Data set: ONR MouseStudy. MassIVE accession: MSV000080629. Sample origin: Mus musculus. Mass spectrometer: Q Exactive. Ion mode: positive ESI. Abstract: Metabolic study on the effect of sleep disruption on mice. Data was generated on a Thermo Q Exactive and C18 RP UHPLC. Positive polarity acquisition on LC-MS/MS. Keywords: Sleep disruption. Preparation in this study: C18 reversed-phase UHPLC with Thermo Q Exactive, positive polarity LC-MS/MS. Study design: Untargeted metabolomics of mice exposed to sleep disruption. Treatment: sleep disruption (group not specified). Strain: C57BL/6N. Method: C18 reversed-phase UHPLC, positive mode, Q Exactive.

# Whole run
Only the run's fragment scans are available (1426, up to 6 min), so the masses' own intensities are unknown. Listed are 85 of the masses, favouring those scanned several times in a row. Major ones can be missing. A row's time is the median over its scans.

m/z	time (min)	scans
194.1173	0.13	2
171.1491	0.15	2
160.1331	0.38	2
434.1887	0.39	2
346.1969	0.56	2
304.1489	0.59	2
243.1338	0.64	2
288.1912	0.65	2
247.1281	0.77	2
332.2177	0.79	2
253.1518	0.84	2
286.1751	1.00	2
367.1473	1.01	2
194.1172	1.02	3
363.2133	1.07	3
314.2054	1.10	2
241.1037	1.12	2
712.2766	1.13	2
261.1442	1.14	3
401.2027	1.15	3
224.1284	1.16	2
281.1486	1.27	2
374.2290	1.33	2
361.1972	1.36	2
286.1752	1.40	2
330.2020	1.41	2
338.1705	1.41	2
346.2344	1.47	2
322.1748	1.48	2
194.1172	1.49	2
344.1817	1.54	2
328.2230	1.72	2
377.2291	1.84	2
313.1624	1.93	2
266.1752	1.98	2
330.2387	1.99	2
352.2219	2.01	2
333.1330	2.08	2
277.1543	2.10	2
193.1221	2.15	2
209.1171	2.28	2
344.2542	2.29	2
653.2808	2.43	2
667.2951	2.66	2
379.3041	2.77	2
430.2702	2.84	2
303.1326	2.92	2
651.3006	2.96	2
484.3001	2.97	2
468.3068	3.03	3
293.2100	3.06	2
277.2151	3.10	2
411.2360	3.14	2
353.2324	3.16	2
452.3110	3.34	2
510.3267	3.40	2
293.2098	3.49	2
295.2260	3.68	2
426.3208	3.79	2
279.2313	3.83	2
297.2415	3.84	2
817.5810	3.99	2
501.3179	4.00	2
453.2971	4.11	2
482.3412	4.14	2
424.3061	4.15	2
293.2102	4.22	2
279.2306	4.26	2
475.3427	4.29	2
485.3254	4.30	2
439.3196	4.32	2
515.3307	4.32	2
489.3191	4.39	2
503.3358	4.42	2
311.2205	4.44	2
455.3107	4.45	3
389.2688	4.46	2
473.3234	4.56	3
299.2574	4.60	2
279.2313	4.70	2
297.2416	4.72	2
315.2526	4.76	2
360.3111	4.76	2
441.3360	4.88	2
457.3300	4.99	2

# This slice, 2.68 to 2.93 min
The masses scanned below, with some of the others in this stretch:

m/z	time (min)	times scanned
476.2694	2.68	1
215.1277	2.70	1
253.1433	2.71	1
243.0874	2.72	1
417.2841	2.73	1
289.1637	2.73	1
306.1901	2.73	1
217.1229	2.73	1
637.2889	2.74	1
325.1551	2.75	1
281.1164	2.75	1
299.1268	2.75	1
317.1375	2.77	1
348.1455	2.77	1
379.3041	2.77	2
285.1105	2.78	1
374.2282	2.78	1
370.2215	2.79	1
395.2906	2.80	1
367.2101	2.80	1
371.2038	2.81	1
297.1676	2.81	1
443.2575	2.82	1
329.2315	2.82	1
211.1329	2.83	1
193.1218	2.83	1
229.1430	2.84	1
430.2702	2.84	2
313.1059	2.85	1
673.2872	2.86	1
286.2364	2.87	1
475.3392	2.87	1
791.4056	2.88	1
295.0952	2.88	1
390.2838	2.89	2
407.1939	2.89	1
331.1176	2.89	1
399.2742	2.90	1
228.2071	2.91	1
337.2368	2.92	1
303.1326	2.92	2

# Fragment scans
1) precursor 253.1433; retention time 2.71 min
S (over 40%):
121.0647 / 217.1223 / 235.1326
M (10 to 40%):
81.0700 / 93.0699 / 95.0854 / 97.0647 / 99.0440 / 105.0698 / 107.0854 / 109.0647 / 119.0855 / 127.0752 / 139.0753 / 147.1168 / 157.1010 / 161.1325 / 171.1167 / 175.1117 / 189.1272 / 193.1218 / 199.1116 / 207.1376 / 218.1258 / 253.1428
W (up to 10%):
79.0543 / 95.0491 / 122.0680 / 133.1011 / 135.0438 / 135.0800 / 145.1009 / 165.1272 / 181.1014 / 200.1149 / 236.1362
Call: The ion is C14H21O4+.
Assigned peaks:
- 253.1428: C14H21O4+ (precursor)
- 235.1326: C14H19O3+ loss of H2O
- 217.1223: C14H17O2+ loss of 2 H2O
- 207.1376: C13H19O2+ loss of CH2O2
- 199.1116: C14H15O+ loss of 3 H2O
- 193.1218: C12H17O2+ loss of C2H4O2
- 189.1272: C13H17O+ loss of CH2O2 + H2O
- 181.1014: C14H13+
- 175.1117: C12H15O+ loss of C2H6O3
- 171.1167: C13H15+
- 165.1272: C11H17O+ loss of C3H4O3
- 161.1325: C12H17+ loss of C2H4O4
- 157.1010: C12H13+
- 147.1168: C11H15+
- 145.1009: C11H13+
- 139.0753: C8H11O2+
- 135.0800: C9H11O+
- 135.0438: C8H7O2+
- 127.0752: C7H11O2+
- 121.0647: C8H9O+
- 119.0855: C9H11+
- 109.0647: C7H9O+
- 107.0854: C8H11+
- 105.0698: C8H9+
- 99.0440: C5H7O2+
- 97.0647: C6H9O+
- 95.0854: C7H11+
- 95.0491: C6H7O+
- 93.0699: C7H9+
- 81.0700: C6H9+
- 79.0543: C6H7+

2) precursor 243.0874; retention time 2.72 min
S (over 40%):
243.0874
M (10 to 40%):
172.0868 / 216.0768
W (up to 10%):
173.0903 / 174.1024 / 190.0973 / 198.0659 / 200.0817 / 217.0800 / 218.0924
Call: Neutral formula C12H10N4O2 ([M+H]+); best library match lumichrome, SMILES Cc1cc2nc3[nH]c(=O)[nH]c(=O)c3nc2cc1C. Class: Pteridines and derivatives.
Assigned peaks:
- 243.0874: C12H11N4O2+ (precursor)
- 216.0768: C11H10N3O2+ loss of HCN
- 200.0817: C11H10N3O+ loss of HNCO
- 198.0659: C11H8N3O+ loss of CH3NO
- 172.0868: C10H10N3+ loss of C2HNO2

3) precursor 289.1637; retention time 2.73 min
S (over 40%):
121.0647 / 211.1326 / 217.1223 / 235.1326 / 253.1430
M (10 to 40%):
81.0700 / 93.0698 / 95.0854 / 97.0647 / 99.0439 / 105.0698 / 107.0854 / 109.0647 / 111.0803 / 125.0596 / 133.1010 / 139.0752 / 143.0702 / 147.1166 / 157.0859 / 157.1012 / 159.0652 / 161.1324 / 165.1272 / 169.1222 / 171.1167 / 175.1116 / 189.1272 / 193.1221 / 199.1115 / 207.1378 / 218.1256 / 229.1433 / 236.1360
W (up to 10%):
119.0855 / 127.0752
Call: Likely formula C14H24O6 ([M+H]+, ion C14H25O6+).
Assigned peaks:
- 253.1430: C14H21O4+ loss of 2 H2O
- 235.1326: C14H19O3+ loss of 3 H2O
- 229.1433: C12H21O4+ loss of C2H4O2
- 217.1223: C14H17O2+
- 211.1326: C12H19O3+ loss of C2H6O3
- 207.1378: C13H19O2+
- 199.1115: C14H15O+
- 193.1221: C12H17O2+
- 189.1272: C13H17O+
- 175.1116: C12H15O+
- 171.1167: C13H15+
- 169.1222: C10H17O2+
- 165.1272: C11H17O+
- 161.1324: C12H17+
- 159.0652: C7H11O4+
- 157.1012: C12H13+
- 157.0859: C8H13O3+
- 147.1166: C11H15+
- 143.0702: C7H11O3+
- 139.0752: C8H11O2+
- 127.0752: C7H11O2+
- 125.0596: C7H9O2+
- 121.0647: C8H9O+
- 119.0855: C9H11+
- 111.0803: C7H11O+
- 109.0647: C7H9O+
- 107.0854: C8H11+
- 105.0698: C8H9+
- 99.0439: C5H7O2+
- 97.0647: C6H9O+
- 95.0854: C7H11+
- 93.0698: C7H9+
- 81.0700: C6H9+
Structure candidates for C14H24O6 [M+H]+, most likely first:
- 3,10-dihydroxy-4,9-dimethyldodec-6-enedioic acid, CC(CC=CCC(C)C(O)CC(=O)O)C(O)CC(=O)O: 30%
- not listed: 70%

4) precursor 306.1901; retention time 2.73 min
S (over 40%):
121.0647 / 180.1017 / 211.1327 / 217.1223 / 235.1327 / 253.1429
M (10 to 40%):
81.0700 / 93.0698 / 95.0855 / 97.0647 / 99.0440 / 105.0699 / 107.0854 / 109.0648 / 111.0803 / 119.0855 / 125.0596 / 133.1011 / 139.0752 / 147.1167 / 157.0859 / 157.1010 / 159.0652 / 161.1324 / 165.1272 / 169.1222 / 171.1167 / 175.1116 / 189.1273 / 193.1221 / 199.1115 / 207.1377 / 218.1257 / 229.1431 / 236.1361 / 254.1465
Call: Appears at about the same time as scan 3, and together they fit one molecule, C14H24O6, as [M+H]+ there and [M+NH4]+ here. That would make the ion C14H28NO6+.
Assigned peaks:
- 253.1429: C14H21O4+ loss of 2 H2O + NH3
- 235.1327: C14H19O3+
- 229.1431: C12H21O4+ loss of C2H7NO2
- 217.1223: C14H17O2+
- 211.1327: C12H19O3+
- 207.1377: C13H19O2+
- 193.1221: C12H17O2+
- 189.1273: C13H17O+
- 175.1116: C12H15O+
- 171.1167: C13H15+
- 169.1222: C10H17O2+
- 165.1272: C11H17O+
- 161.1324: C12H17+
- 159.0652: C7H11O4+
- 157.1010: C12H13+
- 157.0859: C8H13O3+
- 147.1167: C11H15+
- 139.0752: C8H11O2+
- 125.0596: C7H9O2+
- 121.0647: C8H9O+
- 119.0855: C9H11+
- 111.0803: C7H11O+
- 109.0648: C7H9O+
- 107.0854: C8H11+
- 105.0699: C8H9+
- 99.0440: C5H7O2+
- 97.0647: C6H9O+
- 95.0855: C7H11+
- 93.0698: C7H9+
- 81.0700: C6H9+
Structure candidates for C14H24O6 [M+NH4]+, most likely first:
- 3,10-dihydroxy-4,9-dimethyldodec-6-enedioic acid, CC(CC=CCC(C)C(O)CC(=O)O)C(O)CC(=O)O: 29%
- not listed: 71%

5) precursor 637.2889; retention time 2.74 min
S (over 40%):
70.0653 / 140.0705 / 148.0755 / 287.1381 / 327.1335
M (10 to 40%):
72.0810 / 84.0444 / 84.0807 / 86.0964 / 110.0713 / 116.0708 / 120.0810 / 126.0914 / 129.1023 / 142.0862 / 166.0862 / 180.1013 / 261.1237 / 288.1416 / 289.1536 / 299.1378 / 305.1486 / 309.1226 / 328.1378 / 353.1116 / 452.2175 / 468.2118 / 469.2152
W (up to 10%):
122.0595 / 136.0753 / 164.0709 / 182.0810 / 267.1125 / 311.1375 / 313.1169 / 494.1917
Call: Likely formula C33H40N4O9 ([M+H]+, ion C33H41N4O9+). Likely class: Tetrapyrroles and derivatives.
Assigned peaks:
- 494.1917: C26H28N3O7+
- 468.2118: C25H30N3O6+
- 452.2175: C25H30N3O5+
- 353.1116: C19H17N2O5+
- 327.1335: C18H19N2O4+
- 313.1169: C17H17N2O4+
- 311.1375: C18H19N2O3+
- 309.1226: C18H17N2O3+
- 305.1486: C16H21N2O4+
- 299.1378: C17H19N2O3+
- 289.1536: C16H21N2O3+
- 287.1381: C16H19N2O3+
- 267.1125: C16H15N2O2+
- 261.1237: C14H17N2O3+
- 182.0810: C9H12NO3+
- 180.1013: C10H14NO2+
- 166.0862: C9H12NO2+
- 164.0709: C9H10NO2+
- 148.0755: C9H10NO+
- 142.0862: C7H12NO2+
- 140.0705: C7H10NO2+
- 136.0753: C8H10NO+
- 129.1023: C6H13N2O+
- 126.0914: C7H12NO+
- 122.0595: C7H8NO+
- 120.0810: C8H10N+
- 116.0708: C5H10NO2+
- 110.0713: C5H8N3+
- 86.0964: C5H12N+
- 84.0807: C5H10N+
- 84.0444: C4H6NO+
- 72.0810: C4H10N+
- 70.0653: C4H8N+

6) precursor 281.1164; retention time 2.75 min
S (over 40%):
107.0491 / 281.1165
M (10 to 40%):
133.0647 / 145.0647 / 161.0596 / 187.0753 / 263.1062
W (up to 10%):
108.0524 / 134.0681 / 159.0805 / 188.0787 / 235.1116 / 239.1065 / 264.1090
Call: The ion is C18H17O3+.
Assigned peaks:
- 281.1165: C18H17O3+ (precursor)
- 263.1062: C18H15O2+ loss of H2O
- 239.1065: C16H15O2+ loss of C2H2O
- 187.0753: C12H11O2+ loss of C6H6O
- 161.0596: C10H9O2+
- 159.0805: C11H11O+
- 145.0647: C10H9O+
- 133.0647: C9H9O+
- 107.0491: C7H7O+

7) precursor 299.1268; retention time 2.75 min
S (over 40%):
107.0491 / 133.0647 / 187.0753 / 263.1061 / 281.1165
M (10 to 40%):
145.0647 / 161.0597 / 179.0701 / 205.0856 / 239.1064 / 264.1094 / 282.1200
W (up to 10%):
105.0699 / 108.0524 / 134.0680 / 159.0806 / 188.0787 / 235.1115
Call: [M+H]+, C18H18O4, O=C1OCC(Cc2cccc(O)c2)C1Cc1cccc(O)c1, Enterolactone [level 2] Stereochemistry is not determined. Class: Lignans, neolignans and related compounds / Furanoid lignans.
Assigned peaks:
- 281.1165: C18H17O3+ loss of H2O
- 263.1061: C18H15O2+ loss of 2 H2O
- 239.1064: C16H15O2+ loss of C2H4O2
- 235.1115: C17H15O+ loss of CH2O2 + H2O
- 205.0856: C12H13O3+ loss of C6H6O
- 187.0753: C12H11O2+
- 179.0701: C10H11O3+
- 161.0597: C10H9O2+
- 159.0806: C11H11O+
- 145.0647: C10H9O+
- 133.0647: C9H9O+
- 107.0491: C7H7O+ from *Cc1cccc(O)c1

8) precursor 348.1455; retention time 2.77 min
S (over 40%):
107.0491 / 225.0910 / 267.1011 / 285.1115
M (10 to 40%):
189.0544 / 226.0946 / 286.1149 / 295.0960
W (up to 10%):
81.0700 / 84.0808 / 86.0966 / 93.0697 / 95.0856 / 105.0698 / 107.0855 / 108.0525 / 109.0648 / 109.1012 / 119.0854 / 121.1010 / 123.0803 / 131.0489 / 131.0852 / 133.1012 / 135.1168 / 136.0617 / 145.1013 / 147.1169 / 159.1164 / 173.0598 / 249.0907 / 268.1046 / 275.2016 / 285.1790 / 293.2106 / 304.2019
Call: Likely formula C18H18O6 ([M+NH4]+, ion C18H22NO6+).
Assigned peaks:
- 295.0960: C18H15O4+ loss of 2 H2O + NH3
- 285.1115: C17H17O4+ loss of CH5NO2
- 267.1011: C17H15O3+
- 249.0907: C17H13O2+
- 225.0910: C15H13O2+
- 189.0544: C11H9O3+
- 173.0598: C11H9O2+
- 131.0489: C9H7O+
- 107.0855: C8H11+
- 107.0491: C7H7O+
- 95.0856: C7H11+
- 93.0697: C7H9+
- 81.0700: C6H9+

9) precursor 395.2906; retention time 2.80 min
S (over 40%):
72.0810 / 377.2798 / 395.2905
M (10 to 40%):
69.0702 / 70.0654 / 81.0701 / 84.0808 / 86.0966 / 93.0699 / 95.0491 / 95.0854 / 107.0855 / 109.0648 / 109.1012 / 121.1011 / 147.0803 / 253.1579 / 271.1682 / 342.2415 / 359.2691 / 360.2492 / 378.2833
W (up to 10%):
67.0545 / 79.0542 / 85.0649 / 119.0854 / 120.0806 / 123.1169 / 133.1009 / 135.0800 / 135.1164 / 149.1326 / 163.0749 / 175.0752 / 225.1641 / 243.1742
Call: Likely formula C22H38N2O4 ([M+H]+, ion C22H39N2O4+).
Assigned peaks:
- 395.2905: C22H39N2O4+ (precursor)
- 377.2798: C22H37N2O3+ loss of H2O
- 359.2691: C22H35N2O2+ loss of 2 H2O
- 342.2415: C22H32NO2+ loss of 2 H2O + NH3
- 175.0752: C11H11O2+
- 163.0749: C10H11O2+
- 149.1326: C11H17+
- 147.0803: C10H11O+
- 135.1164: C10H15+
- 135.0800: C9H11O+
- 123.1169: C9H15+
- 120.0806: C8H10N+
- 119.0854: C9H11+
- 109.1012: C8H13+
- 109.0648: C7H9O+
- 107.0855: C8H11+
- 95.0854: C7H11+
- 95.0491: C6H7O+
- 93.0699: C7H9+
- 86.0966: C5H12N+
- 85.0649: C5H9O+
- 84.0808: C5H10N+
- 81.0701: C6H9+
- 79.0542: C6H7+
- 72.0810: C4H10N+
- 70.0654: C4H8N+
- 69.0702: C5H9+
- 67.0545: C5H7+

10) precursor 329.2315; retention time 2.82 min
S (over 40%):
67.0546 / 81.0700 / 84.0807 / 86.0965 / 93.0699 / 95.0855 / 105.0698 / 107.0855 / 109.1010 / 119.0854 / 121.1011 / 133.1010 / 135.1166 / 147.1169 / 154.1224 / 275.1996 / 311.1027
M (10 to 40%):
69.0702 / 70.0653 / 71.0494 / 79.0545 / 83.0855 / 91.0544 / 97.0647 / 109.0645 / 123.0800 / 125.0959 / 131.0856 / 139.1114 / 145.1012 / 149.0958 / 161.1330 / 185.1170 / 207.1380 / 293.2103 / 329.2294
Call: Mass differences fit 2 H2O to 293.2103, 3 H2O to 275.1996. By mass alone: 161.1330 C12H17+, 147.1169 C11H15+, 145.1012 C11H13+, 135.1166 C10H15+, 131.0856 C10H11+, 119.0854 C9H11+, 109.1010 C8H13+, 107.0855 C8H11+, 105.0698 C8H9+, 95.0855 C7H11+, 93.0699 C7H9+, 91.0544 C7H7+, 86.0965 C5H12N+, 84.0807 C5H10N+, 83.0855 C6H11+, 81.0700 C6H9+, 79.0545 C6H7+, 71.0494 C4H7O+, 70.0653 C4H8N+, 69.0702 C5H9+, 67.0546 C5H7+.

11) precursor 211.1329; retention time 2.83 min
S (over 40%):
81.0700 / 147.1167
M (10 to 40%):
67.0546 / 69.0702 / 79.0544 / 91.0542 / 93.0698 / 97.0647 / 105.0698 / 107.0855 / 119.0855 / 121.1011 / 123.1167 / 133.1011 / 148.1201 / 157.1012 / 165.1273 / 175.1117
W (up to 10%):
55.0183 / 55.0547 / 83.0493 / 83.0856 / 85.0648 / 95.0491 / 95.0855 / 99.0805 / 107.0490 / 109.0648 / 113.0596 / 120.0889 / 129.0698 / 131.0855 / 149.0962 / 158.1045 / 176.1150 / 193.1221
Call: The ion is C12H19O3+.
Assigned peaks:
- 193.1221: C12H17O2+ loss of H2O
- 175.1117: C12H15O+ loss of 2 H2O
- 165.1273: C11H17O+ loss of CH2O2
- 157.1012: C12H13+ loss of 3 H2O
- 149.0962: C10H13O+ loss of C2H6O2
- 147.1167: C11H15+ loss of CH2O2 + H2O
- 131.0855: C10H11+
- 129.0698: C10H9+
- 123.1167: C9H15+ loss of C3H4O3
- 119.0855: C9H11+ loss of C3H8O3
- 109.0648: C7H9O+
- 107.0855: C8H11+
- 107.0490: C7H7O+
- 105.0698: C8H9+
- 97.0647: C6H9O+
- 95.0855: C7H11+
- 95.0491: C6H7O+
- 93.0698: C7H9+
- 91.0542: C7H7+
- 83.0856: C6H11+
- 83.0493: C5H7O+
- 81.0700: C6H9+
- 79.0544: C6H7+
- 69.0702: C5H9+
- 67.0546: C5H7+
- 55.0547: C4H7+
- 55.0183: C3H3O+

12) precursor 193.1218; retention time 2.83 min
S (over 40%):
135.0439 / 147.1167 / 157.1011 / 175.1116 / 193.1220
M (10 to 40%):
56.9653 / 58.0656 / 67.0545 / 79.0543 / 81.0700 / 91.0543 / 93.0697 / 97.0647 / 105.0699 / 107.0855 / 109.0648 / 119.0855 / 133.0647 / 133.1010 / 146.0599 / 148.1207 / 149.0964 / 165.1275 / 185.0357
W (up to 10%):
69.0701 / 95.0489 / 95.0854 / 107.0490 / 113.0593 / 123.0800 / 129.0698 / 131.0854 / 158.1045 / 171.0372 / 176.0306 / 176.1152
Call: The ion is C12H17O2+.
Assigned peaks:
- 193.1220: C12H17O2+ (precursor)
- 175.1116: C12H15O+ loss of H2O
- 165.1275: C11H17O+ loss of CO
- 157.1011: C12H13+ loss of 2 H2O
- 149.0964: C10H13O+ loss of C2H4O
- 147.1167: C11H15+ loss of CH2O2
- 135.0439: C8H7O2+ loss of C4H10
- 133.0647: C9H9O+ loss of C3H8O
- 131.0854: C10H11+ loss of C2H6O2
- 129.0698: C10H9+
- 123.0800: C8H11O+ loss of C4H6O
- 119.0855: C9H11+ loss of C3H6O2
- 113.0593: C6H9O2+ loss of C6H8
- 109.0648: C7H9O+ loss of C5H8O
- 107.0855: C8H11+ loss of C4H6O2
- 107.0490: C7H7O+ loss of C5H10O
- 105.0699: C8H9+ loss of C4H8O2
- 97.0647: C6H9O+ loss of C6H8O
- 95.0854: C7H11+ loss of C5H6O2
- 95.0489: C6H7O+ loss of C6H10O
- 93.0697: C7H9+
- 91.0543: C7H7+
- 81.0700: C6H9+
- 79.0543: C6H7+
- 69.0701: C5H9+
- 67.0545: C5H7+

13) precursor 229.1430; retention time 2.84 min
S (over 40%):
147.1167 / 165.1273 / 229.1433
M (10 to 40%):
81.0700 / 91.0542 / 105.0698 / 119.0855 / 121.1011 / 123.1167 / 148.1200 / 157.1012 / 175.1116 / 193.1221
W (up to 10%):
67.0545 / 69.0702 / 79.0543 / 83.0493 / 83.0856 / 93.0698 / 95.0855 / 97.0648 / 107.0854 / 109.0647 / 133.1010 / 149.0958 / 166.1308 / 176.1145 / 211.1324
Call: Probably FA 12:2;O2, C12H20O4, as [M+H]+.
Assigned peaks:
- 229.1433: C12H21O4+ (precursor)
- 211.1324: C12H19O3+ loss of H2O
- 193.1221: C12H17O2+ loss of 2 H2O
- 175.1116: C12H15O+ loss of 3 H2O
- 165.1273: C11H17O+ loss of CH2O2 + H2O
- 157.1012: C12H13+
- 147.1167: C11H15+
- 123.1167: C9H15+
- 119.0855: C9H11+
- 109.0647: C7H9O+
- 107.0854: C8H11+
- 105.0698: C8H9+
- 97.0648: C6H9O+
- 95.0855: C7H11+
- 93.0698: C7H9+
- 91.0542: C7H7+
- 81.0700: C6H9+
- 69.0702: C5H9+
- 67.0545: C5H7+

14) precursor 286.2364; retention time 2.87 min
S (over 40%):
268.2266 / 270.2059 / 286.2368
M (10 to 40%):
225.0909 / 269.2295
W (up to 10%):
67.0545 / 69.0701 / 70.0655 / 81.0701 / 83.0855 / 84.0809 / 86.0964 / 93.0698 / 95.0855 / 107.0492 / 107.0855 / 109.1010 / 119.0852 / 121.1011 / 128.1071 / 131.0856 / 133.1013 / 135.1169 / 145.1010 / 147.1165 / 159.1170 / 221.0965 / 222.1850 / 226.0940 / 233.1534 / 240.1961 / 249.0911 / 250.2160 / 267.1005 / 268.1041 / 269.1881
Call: Best ion formula, uncertain: C16H32NO3+.
Assigned peaks:
- 286.2368: C16H32NO3+ (precursor)
- 270.2059: C15H28NO3+ loss of CH4
- 268.2266: C16H30NO2+ loss of H2O
- 250.2160: C16H28NO+ loss of 2 H2O
- 240.1961: C14H26NO2+ loss of C2H6O
- 222.1850: C14H24NO+
- 147.1165: C11H15+
- 145.1010: C11H13+
- 135.1169: C10H15+
- 131.0856: C10H11+
- 128.1071: C7H14NO+
- 119.0852: C9H11+
- 109.1010: C8H13+
- 107.0855: C8H11+
- 107.0492: C7H7O+
- 95.0855: C7H11+
- 93.0698: C7H9+
- 86.0964: C5H12N+
- 84.0809: C5H10N+
- 83.0855: C6H11+
- 81.0701: C6H9+
- 70.0655: C4H8N+
- 69.0701: C5H9+
- 67.0545: C5H7+

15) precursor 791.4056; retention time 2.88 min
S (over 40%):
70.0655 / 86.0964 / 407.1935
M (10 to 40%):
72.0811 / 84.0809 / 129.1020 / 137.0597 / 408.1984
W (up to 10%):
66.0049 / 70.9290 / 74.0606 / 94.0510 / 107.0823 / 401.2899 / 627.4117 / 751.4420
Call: By mass alone: 86.0964 C5H12N+, 84.0809 C5H10N+, 74.0606 C3H8NO+, 72.0811 C4H10N+, 70.0655 C4H8N+.

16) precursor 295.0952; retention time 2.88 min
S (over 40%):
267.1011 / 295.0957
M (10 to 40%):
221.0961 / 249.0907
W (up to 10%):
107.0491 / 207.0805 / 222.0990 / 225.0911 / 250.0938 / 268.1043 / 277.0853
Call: The ion is C18H15O4+.
Assigned peaks:
- 295.0957: C18H15O4+ (precursor)
- 277.0853: C18H13O3+ loss of H2O
- 267.1011: C17H15O3+ loss of CO
- 249.0907: C17H13O2+ loss of CH2O2
- 225.0911: C15H13O2+ loss of C3H2O2
- 221.0961: C16H13O+ loss of C2H2O3

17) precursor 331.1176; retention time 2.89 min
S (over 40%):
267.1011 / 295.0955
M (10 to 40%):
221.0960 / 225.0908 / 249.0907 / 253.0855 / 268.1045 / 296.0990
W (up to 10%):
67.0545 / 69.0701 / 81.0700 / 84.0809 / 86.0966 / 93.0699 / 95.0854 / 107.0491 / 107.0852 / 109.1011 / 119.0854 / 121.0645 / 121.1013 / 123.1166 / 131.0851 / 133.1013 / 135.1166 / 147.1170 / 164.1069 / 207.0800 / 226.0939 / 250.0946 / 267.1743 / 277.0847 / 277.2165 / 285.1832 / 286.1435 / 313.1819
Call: The ion is C18H19O6+. Another ion of the same compound would help confirm this.
Assigned peaks:
- 295.0955: C18H15O4+ loss of 2 H2O
- 277.0847: C18H13O3+ loss of 3 H2O
- 267.1011: C17H15O3+ loss of CH2O2 + H2O
- 253.0855: C16H13O3+ loss of C2H6O3
- 249.0907: C17H13O2+
- 225.0908: C15H13O2+
- 221.0960: C16H13O+
- 147.1170: C11H15+
- 135.1166: C10H15+
- 121.0645: C8H9O+
- 109.1011: C8H13+
- 107.0852: C8H11+
- 107.0491: C7H7O+
- 95.0854: C7H11+
- 93.0699: C7H9+
- 81.0700: C6H9+
- 67.0545: C5H7+

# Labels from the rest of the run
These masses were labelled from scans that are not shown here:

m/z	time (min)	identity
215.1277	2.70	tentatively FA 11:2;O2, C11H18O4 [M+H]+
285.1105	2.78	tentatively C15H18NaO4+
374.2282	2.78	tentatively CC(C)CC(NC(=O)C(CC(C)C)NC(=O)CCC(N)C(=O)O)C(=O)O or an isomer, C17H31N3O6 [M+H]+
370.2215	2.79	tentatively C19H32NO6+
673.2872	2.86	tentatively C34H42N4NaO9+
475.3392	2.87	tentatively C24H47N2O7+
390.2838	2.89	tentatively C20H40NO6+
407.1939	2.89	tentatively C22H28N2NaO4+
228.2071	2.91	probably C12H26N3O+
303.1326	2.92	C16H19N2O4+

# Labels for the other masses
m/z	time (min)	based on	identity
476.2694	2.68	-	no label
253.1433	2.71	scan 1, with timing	probably [M+H-2H2O]+ of the molecule that gives 289.1637 (C14H24O6)
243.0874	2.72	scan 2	putatively lumichrome, C12H10N4O2 [M+H]+
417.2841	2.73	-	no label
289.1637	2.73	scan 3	probably C14H24O6 [M+H]+
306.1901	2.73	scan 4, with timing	probably [M+NH4]+ of the molecule that gives 289.1637 (C14H24O6)
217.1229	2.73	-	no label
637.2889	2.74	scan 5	probably C33H40N4O9 [M+H]+
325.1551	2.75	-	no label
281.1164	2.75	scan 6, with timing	probably [M+H-H2O]+ of the molecule that gives 299.1268 (putatively Enterolactone)
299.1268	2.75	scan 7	putatively Enterolactone, C18H18O4 [M+H]+
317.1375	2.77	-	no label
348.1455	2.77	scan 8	probably C18H18O6 [M+NH4]+
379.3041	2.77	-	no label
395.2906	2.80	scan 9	probably C22H38N2O4 [M+H]+
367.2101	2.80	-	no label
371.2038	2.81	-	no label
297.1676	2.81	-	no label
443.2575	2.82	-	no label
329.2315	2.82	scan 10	no label
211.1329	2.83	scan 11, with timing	probably [M+H-H2O]+ of the molecule that gives 229.1430 (likely FA 12:2;O2)
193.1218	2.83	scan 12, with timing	probably [M+H-2H2O]+ of the molecule that gives 229.1430 (likely FA 12:2;O2)
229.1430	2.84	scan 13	likely FA 12:2;O2, C12H20O4 [M+H]+
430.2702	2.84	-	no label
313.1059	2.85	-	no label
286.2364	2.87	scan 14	tentatively C16H32NO3+
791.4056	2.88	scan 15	no label
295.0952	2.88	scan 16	C18H15O4+
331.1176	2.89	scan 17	probably C18H19O6+
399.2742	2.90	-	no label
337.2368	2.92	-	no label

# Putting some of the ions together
- At 2.73 min, 3 masses probably come from one molecule, C14H24O6: 289.1637 [M+H]+, 306.1901 [M+NH4]+ and 253.1433 [M+H-2H2O]+.
- At 2.75 min, 2 masses probably come from one molecule, putatively Enterolactone (C18H18O4): 299.1268 [M+H]+ and 281.1164 [M+H-H2O]+.
- At 2.84 min, 3 masses probably come from one molecule, likely FA 12:2;O2 (C12H20O4): 229.1430 [M+H]+, 211.1329 [M+H-H2O]+ and 193.1218 [M+H-2H2O]+.